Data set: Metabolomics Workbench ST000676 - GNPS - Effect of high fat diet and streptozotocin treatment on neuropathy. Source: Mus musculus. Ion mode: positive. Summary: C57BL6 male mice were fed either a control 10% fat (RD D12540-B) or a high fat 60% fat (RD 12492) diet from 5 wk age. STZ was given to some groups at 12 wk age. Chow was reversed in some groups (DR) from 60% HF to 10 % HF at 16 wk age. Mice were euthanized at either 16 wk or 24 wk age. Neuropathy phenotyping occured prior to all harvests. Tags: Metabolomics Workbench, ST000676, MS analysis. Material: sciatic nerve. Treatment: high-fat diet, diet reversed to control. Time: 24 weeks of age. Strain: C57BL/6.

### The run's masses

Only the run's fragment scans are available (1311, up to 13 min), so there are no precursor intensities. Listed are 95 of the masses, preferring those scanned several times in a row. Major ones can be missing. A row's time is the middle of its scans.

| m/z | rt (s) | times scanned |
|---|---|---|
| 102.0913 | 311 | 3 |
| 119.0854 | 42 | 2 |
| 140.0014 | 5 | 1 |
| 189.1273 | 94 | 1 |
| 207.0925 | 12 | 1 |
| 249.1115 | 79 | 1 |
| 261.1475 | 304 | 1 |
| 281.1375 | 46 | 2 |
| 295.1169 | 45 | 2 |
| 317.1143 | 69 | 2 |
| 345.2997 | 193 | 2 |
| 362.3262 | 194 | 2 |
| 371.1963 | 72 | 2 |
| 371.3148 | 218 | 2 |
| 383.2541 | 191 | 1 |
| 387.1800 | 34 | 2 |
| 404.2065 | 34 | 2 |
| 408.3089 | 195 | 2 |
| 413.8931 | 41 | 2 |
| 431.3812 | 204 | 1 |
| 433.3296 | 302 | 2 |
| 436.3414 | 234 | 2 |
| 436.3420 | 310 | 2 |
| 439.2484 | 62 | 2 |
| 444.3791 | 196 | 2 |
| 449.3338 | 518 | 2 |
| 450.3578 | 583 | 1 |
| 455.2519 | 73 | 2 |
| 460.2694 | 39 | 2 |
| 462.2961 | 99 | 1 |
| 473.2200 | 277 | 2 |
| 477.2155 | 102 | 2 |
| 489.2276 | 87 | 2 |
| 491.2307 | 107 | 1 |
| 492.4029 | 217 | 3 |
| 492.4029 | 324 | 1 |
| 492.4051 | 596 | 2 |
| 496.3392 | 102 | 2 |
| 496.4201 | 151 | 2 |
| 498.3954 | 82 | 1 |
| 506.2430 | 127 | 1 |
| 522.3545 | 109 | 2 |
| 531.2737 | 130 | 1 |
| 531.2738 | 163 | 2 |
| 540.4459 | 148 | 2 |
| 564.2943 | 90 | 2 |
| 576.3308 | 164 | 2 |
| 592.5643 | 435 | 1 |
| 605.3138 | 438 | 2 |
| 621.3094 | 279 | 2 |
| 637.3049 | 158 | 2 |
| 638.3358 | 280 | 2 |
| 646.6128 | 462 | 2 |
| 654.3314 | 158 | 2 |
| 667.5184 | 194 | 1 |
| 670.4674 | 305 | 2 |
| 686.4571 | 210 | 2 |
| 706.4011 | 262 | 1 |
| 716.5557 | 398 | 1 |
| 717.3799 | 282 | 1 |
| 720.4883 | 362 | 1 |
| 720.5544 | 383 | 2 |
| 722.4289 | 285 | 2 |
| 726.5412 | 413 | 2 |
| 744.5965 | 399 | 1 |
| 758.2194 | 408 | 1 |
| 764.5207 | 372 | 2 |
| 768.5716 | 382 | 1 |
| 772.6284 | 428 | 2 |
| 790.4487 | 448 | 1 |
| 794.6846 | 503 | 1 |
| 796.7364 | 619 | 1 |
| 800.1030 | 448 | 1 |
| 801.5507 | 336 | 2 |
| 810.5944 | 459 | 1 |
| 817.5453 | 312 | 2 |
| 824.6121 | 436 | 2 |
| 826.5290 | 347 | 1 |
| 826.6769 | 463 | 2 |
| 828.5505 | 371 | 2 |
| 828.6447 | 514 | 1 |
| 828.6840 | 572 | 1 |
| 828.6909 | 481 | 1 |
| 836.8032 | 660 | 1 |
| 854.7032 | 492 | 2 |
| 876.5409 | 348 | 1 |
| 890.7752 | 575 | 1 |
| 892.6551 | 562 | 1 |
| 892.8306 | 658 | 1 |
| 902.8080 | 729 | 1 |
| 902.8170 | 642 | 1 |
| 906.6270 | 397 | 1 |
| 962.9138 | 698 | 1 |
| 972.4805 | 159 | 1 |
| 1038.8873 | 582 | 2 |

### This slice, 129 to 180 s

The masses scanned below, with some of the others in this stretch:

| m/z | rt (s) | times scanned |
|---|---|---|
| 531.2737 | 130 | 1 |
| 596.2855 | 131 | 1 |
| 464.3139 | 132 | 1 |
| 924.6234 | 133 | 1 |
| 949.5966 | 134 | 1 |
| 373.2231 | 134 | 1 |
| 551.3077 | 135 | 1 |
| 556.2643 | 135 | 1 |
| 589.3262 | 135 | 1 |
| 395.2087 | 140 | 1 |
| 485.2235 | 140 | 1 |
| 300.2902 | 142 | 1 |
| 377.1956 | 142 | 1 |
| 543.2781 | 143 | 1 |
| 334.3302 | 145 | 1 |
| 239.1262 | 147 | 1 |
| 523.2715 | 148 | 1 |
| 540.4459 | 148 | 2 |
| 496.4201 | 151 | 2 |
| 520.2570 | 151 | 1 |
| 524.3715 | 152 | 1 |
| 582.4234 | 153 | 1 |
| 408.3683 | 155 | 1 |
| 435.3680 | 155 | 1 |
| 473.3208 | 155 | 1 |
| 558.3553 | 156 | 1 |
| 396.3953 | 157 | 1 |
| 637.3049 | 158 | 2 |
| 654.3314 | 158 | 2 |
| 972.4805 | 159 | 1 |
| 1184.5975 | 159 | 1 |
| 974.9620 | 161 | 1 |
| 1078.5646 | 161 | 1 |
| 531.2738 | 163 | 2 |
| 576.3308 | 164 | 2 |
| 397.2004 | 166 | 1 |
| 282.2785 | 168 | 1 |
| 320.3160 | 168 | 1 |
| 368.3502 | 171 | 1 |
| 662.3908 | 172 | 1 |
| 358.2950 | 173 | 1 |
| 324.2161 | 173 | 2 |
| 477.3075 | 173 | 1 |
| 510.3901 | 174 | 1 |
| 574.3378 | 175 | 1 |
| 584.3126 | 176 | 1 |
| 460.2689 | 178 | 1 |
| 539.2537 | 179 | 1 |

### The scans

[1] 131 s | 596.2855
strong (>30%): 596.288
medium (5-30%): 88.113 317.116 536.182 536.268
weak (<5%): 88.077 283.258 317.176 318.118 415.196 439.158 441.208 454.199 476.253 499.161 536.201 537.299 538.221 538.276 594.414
Precursor loses C2H4O2 to 536.268. Fragments with one fitting formula: 88.113 C5H14N+.

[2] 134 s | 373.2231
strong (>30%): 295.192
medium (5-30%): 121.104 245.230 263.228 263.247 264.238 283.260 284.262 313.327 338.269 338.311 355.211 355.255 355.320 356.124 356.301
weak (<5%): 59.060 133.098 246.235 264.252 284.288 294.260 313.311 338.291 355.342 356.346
Ion formula probably C19H33O7+. The call may need more than this one scan.
Annotated peaks: m/z 355.211 C19H31O6+ (loss of H2O) | m/z 295.192 C17H27O4+ (loss of C2H6O3)

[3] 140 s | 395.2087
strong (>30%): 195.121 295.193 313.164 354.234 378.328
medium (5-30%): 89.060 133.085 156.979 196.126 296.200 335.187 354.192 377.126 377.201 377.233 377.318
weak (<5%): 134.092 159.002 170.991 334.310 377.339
Precursor loses C2H4O2 to 335.187. Fragments with one fitting formula: 89.060 C4H9O2+.

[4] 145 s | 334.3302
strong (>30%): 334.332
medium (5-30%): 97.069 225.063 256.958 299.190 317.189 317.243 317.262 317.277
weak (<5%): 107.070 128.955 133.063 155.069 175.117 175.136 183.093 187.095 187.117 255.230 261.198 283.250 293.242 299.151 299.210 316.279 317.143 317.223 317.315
Fragments with one fitting formula: 107.070 C4H11O3+.

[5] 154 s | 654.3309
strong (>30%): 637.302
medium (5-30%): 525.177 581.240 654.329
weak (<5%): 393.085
[M+NH4]+ of C33H50O8P2; best candidate, uncertain: CC(C)(C)c1ccc(OP2(=O)OCC3(CO2)COP(=O)(Oc2ccc(C(C)(C)C)cc2C(C)(C)C)OC3)c(C(C)(C)C)c1.
Annotated peaks: m/z 654.329 C33H54NO8P2+ (precursor) | m/z 637.302 C33H51O8P2+ (loss of NH3) | m/z 581.240 C29H43O8P2+ (loss of C4H11N) | m/z 525.177 C25H35O8P2+ (loss of C8H19N)
Ranked candidates for C33H50O8P2 [M+NH4]+: CC(C)(C)c1ccc(OP2(=O)OCC3(CO2)COP(=O)(Oc2ccc(C(C)(C)C)cc2C(C)(C)C)OC3)c(C(C)(C)C)c1 (0.63) | other (0.37)

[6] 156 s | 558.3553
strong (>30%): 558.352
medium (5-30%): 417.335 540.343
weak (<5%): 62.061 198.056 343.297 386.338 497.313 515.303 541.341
Lipid: LPE 24:4 (C29H52NO7P, [M+H]+).
Annotated peaks: m/z 558.352 C29H53NO7P+ (precursor) | m/z 540.343 C29H51NO6P+ (loss of H2O) | m/z 417.335 C27H45O3+ (loss of C2H8NO4P) | m/z 198.056 C12H8NO2+

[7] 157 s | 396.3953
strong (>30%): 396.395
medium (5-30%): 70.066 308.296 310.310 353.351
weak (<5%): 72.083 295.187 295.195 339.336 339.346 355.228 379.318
The ion is C24H50N3O+.
Annotated peaks: m/z 396.395 C24H50N3O+ (precursor) | m/z 353.351 C22H45N2O+ (loss of C2H5N) | m/z 339.336 C21H43N2O+ (loss of C3H7N) | m/z 310.310 C20H40NO+ (loss of C4H10N2) | m/z 308.296 C20H38NO+ (loss of C4H12N2)

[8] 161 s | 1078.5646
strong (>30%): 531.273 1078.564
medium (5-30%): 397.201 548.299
Ion formula probably C66H80NO12+. This ion alone may not settle the call. Much of the strong signal is not assigned to this ion.

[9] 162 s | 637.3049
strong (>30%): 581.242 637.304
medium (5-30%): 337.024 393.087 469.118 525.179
Comes out with scan 5, and the two masses fit one molecule, C33H50O8P2, as [M+NH4]+ there and [M+H]+ here. The ion is then C33H51O8P2+.
Annotated peaks: m/z 637.304 C33H51O8P2+ (precursor) | m/z 581.242 C29H43O8P2+ (loss of C4H8) | m/z 525.179 C25H35O8P2+ (loss of C8H16) | m/z 469.118 C21H27O8P2+ (loss of C12H24) | m/z 393.087 C15H23O8P2+

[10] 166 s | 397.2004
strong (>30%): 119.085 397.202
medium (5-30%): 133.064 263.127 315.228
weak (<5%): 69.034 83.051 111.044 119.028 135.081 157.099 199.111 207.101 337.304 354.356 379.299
The ion is C24H29O5+.
Annotated peaks: m/z 397.202 C24H29O5+ (precursor) | m/z 263.127 C15H19O4+ (loss of C9H10O) | m/z 199.111 C14H15O+ (loss of C10H14O4) | m/z 135.081 C9H11O+ | m/z 133.064 C9H9O+ | m/z 119.085 C9H11+
Ranked candidates for C24H30O6 [M+H-H2O]+: Dimethyldibenzylidene sorbitol, Cc1ccc(C2OC3COC(c4ccc(C)c(C)c4)OC3C(C(O)CO)O2)cc1C (0.21) | Cc1ccc(C)c(C2OC3COC(c4cc(C)ccc4C)OC3C(C(O)CO)O2)c1 (0.04) | other (0.75)

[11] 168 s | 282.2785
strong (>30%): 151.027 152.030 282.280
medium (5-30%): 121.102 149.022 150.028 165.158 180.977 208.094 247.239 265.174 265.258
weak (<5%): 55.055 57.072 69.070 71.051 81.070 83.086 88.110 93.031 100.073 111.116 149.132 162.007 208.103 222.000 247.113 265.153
The ion is C18H36NO+. A better scan would help confirm this.

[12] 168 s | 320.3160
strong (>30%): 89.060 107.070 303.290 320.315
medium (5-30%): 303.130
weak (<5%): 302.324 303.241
Tentatively 2-(2-tetradecoxyethoxy)ethanol, CCCCCCCCCCCCCCOCCOCCO or a related isomer (C18H38O3, [M+NH4]+).
Annotated peaks: m/z 320.315 C18H42NO3+ (precursor) | m/z 303.290 C18H39O3+ (loss of NH3) | m/z 107.070 C4H11O3+

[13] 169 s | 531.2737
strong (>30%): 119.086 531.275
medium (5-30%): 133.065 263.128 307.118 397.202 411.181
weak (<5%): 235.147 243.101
Fragments with one fitting formula: 119.086 C9H11+. Tentative formulas, best first: C33H39O6+ 0.31.

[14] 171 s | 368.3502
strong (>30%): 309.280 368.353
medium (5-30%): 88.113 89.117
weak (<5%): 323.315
Fragments with one fitting formula: 88.113 C5H14N+. Tentative formulas, best first: C23H46NO2+ 0.47.

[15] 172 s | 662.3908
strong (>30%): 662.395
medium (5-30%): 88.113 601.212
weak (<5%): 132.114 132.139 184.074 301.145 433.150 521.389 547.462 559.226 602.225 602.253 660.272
Fragments with one fitting formula: 132.139 C7H18NO+, 132.114 C5H14N3O+.

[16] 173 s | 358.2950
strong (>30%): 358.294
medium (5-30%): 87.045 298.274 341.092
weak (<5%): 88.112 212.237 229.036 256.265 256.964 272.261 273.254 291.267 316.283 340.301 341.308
The ion is C20H40NO4+.
Annotated peaks: m/z 358.294 C20H40NO4+ (precursor) | m/z 316.283 C18H38NO3+ (loss of C2H2O) | m/z 298.274 C18H36NO2+ (loss of C2H4O2) | m/z 212.237 C14H30N+ (loss of C6H10O4) | m/z 87.045 C4H7O2+

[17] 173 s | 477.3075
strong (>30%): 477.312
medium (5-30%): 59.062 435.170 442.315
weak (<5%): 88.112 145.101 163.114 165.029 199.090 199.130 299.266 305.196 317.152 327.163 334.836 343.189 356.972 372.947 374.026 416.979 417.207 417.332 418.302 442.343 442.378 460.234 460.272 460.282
Precursor loses NH3 to 460.282. Fragments with one fitting formula: 145.101 C11H13+, 88.112 C5H14N+.

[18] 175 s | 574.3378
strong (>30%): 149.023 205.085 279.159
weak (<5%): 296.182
Ion formula probably C32H48NO8+. This ion alone may not settle the call.
Annotated peaks: m/z 279.159 C16H23O4+ | m/z 205.085 C12H13O3+ | m/z 149.023 C8H5O3+

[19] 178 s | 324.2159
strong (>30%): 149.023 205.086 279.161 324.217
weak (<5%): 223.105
Ion formula probably C18H30NO4+. A better scan would help confirm this.

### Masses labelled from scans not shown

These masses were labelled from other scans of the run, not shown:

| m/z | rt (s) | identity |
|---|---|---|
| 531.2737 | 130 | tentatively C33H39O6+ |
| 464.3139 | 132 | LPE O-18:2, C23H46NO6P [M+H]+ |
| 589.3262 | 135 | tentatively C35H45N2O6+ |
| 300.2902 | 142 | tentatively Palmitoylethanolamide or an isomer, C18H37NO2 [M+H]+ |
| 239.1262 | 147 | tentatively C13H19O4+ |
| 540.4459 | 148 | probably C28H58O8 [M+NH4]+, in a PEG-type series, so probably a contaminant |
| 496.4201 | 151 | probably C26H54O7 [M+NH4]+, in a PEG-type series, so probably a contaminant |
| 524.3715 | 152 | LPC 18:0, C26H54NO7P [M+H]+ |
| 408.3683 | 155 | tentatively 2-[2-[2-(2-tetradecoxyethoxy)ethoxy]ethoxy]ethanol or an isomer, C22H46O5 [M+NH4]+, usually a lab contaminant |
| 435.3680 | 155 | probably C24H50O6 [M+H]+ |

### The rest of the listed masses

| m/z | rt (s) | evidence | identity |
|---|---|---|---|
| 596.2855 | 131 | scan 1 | unassigned |
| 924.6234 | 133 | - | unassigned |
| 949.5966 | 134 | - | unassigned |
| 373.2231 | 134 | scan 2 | tentatively C19H33O7+ |
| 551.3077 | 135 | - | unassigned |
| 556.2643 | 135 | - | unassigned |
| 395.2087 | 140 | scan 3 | unassigned |
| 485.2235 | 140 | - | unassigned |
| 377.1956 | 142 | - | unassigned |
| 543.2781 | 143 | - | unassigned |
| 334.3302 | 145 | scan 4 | unassigned |
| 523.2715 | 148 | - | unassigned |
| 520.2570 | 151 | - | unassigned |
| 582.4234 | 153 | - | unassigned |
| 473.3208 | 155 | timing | probably [M+K]+ of the molecule that gives 435.3680 (C24H50O6) |
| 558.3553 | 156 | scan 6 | LPE 24:4, C29H52NO7P [M+H]+ |
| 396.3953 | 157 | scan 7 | C24H50N3O+ |
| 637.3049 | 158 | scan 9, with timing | probably [M+H]+ of the molecule that gives 654.3314 (C33H50O8P2), usually a lab contaminant |
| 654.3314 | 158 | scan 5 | tentatively CC(C)(C)c1ccc(OP2(=O)OCC3(CO2)COP(=O)(Oc2ccc(C(C)(C)C)cc2C(C)(C)C)OC3)c(C(C)(C)C)c1, C33H50O8P2 [M+NH4]+, usually a lab contaminant |
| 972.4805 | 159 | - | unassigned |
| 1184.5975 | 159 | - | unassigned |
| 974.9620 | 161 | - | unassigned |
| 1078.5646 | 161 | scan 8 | tentatively C66H80NO12+ (the spectrum may be mixed) |
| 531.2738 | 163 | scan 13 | unassigned |
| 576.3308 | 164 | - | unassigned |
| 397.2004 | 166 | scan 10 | C24H29O5+ |
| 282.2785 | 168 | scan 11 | probably C18H36NO+ |
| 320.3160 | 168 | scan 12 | tentatively 2-(2-tetradecoxyethoxy)ethanol or an isomer, C18H38O3 [M+NH4]+, usually a lab contaminant |
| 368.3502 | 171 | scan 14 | unassigned |
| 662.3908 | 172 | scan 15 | unassigned |
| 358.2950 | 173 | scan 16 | C20H40NO4+ |
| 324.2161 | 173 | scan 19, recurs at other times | tentatively C18H30NO4+ (perhaps background, or a peak's tail) |
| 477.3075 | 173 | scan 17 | unassigned |
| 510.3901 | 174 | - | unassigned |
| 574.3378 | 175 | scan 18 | tentatively C32H48NO8+ |
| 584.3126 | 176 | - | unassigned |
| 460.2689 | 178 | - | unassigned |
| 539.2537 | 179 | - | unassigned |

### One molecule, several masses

- At 155 s, 2 masses probably come from one molecule, C24H50O6: 435.3680 [M+H]+ and 473.3208 [M+K]+.
- At 158 s, 2 masses probably come from one molecule, tentatively CC(C)(C)c1ccc(OP2(=O)OCC3(CO2)COP(=O)(Oc2ccc(C(C)(C)C)cc2C(C)(C)C)OC3)c(C(C)(C)C)c1 (C33H50O8P2), usually a lab contaminant: 654.3314 [M+NH4]+ and 637.3049 [M+H]+.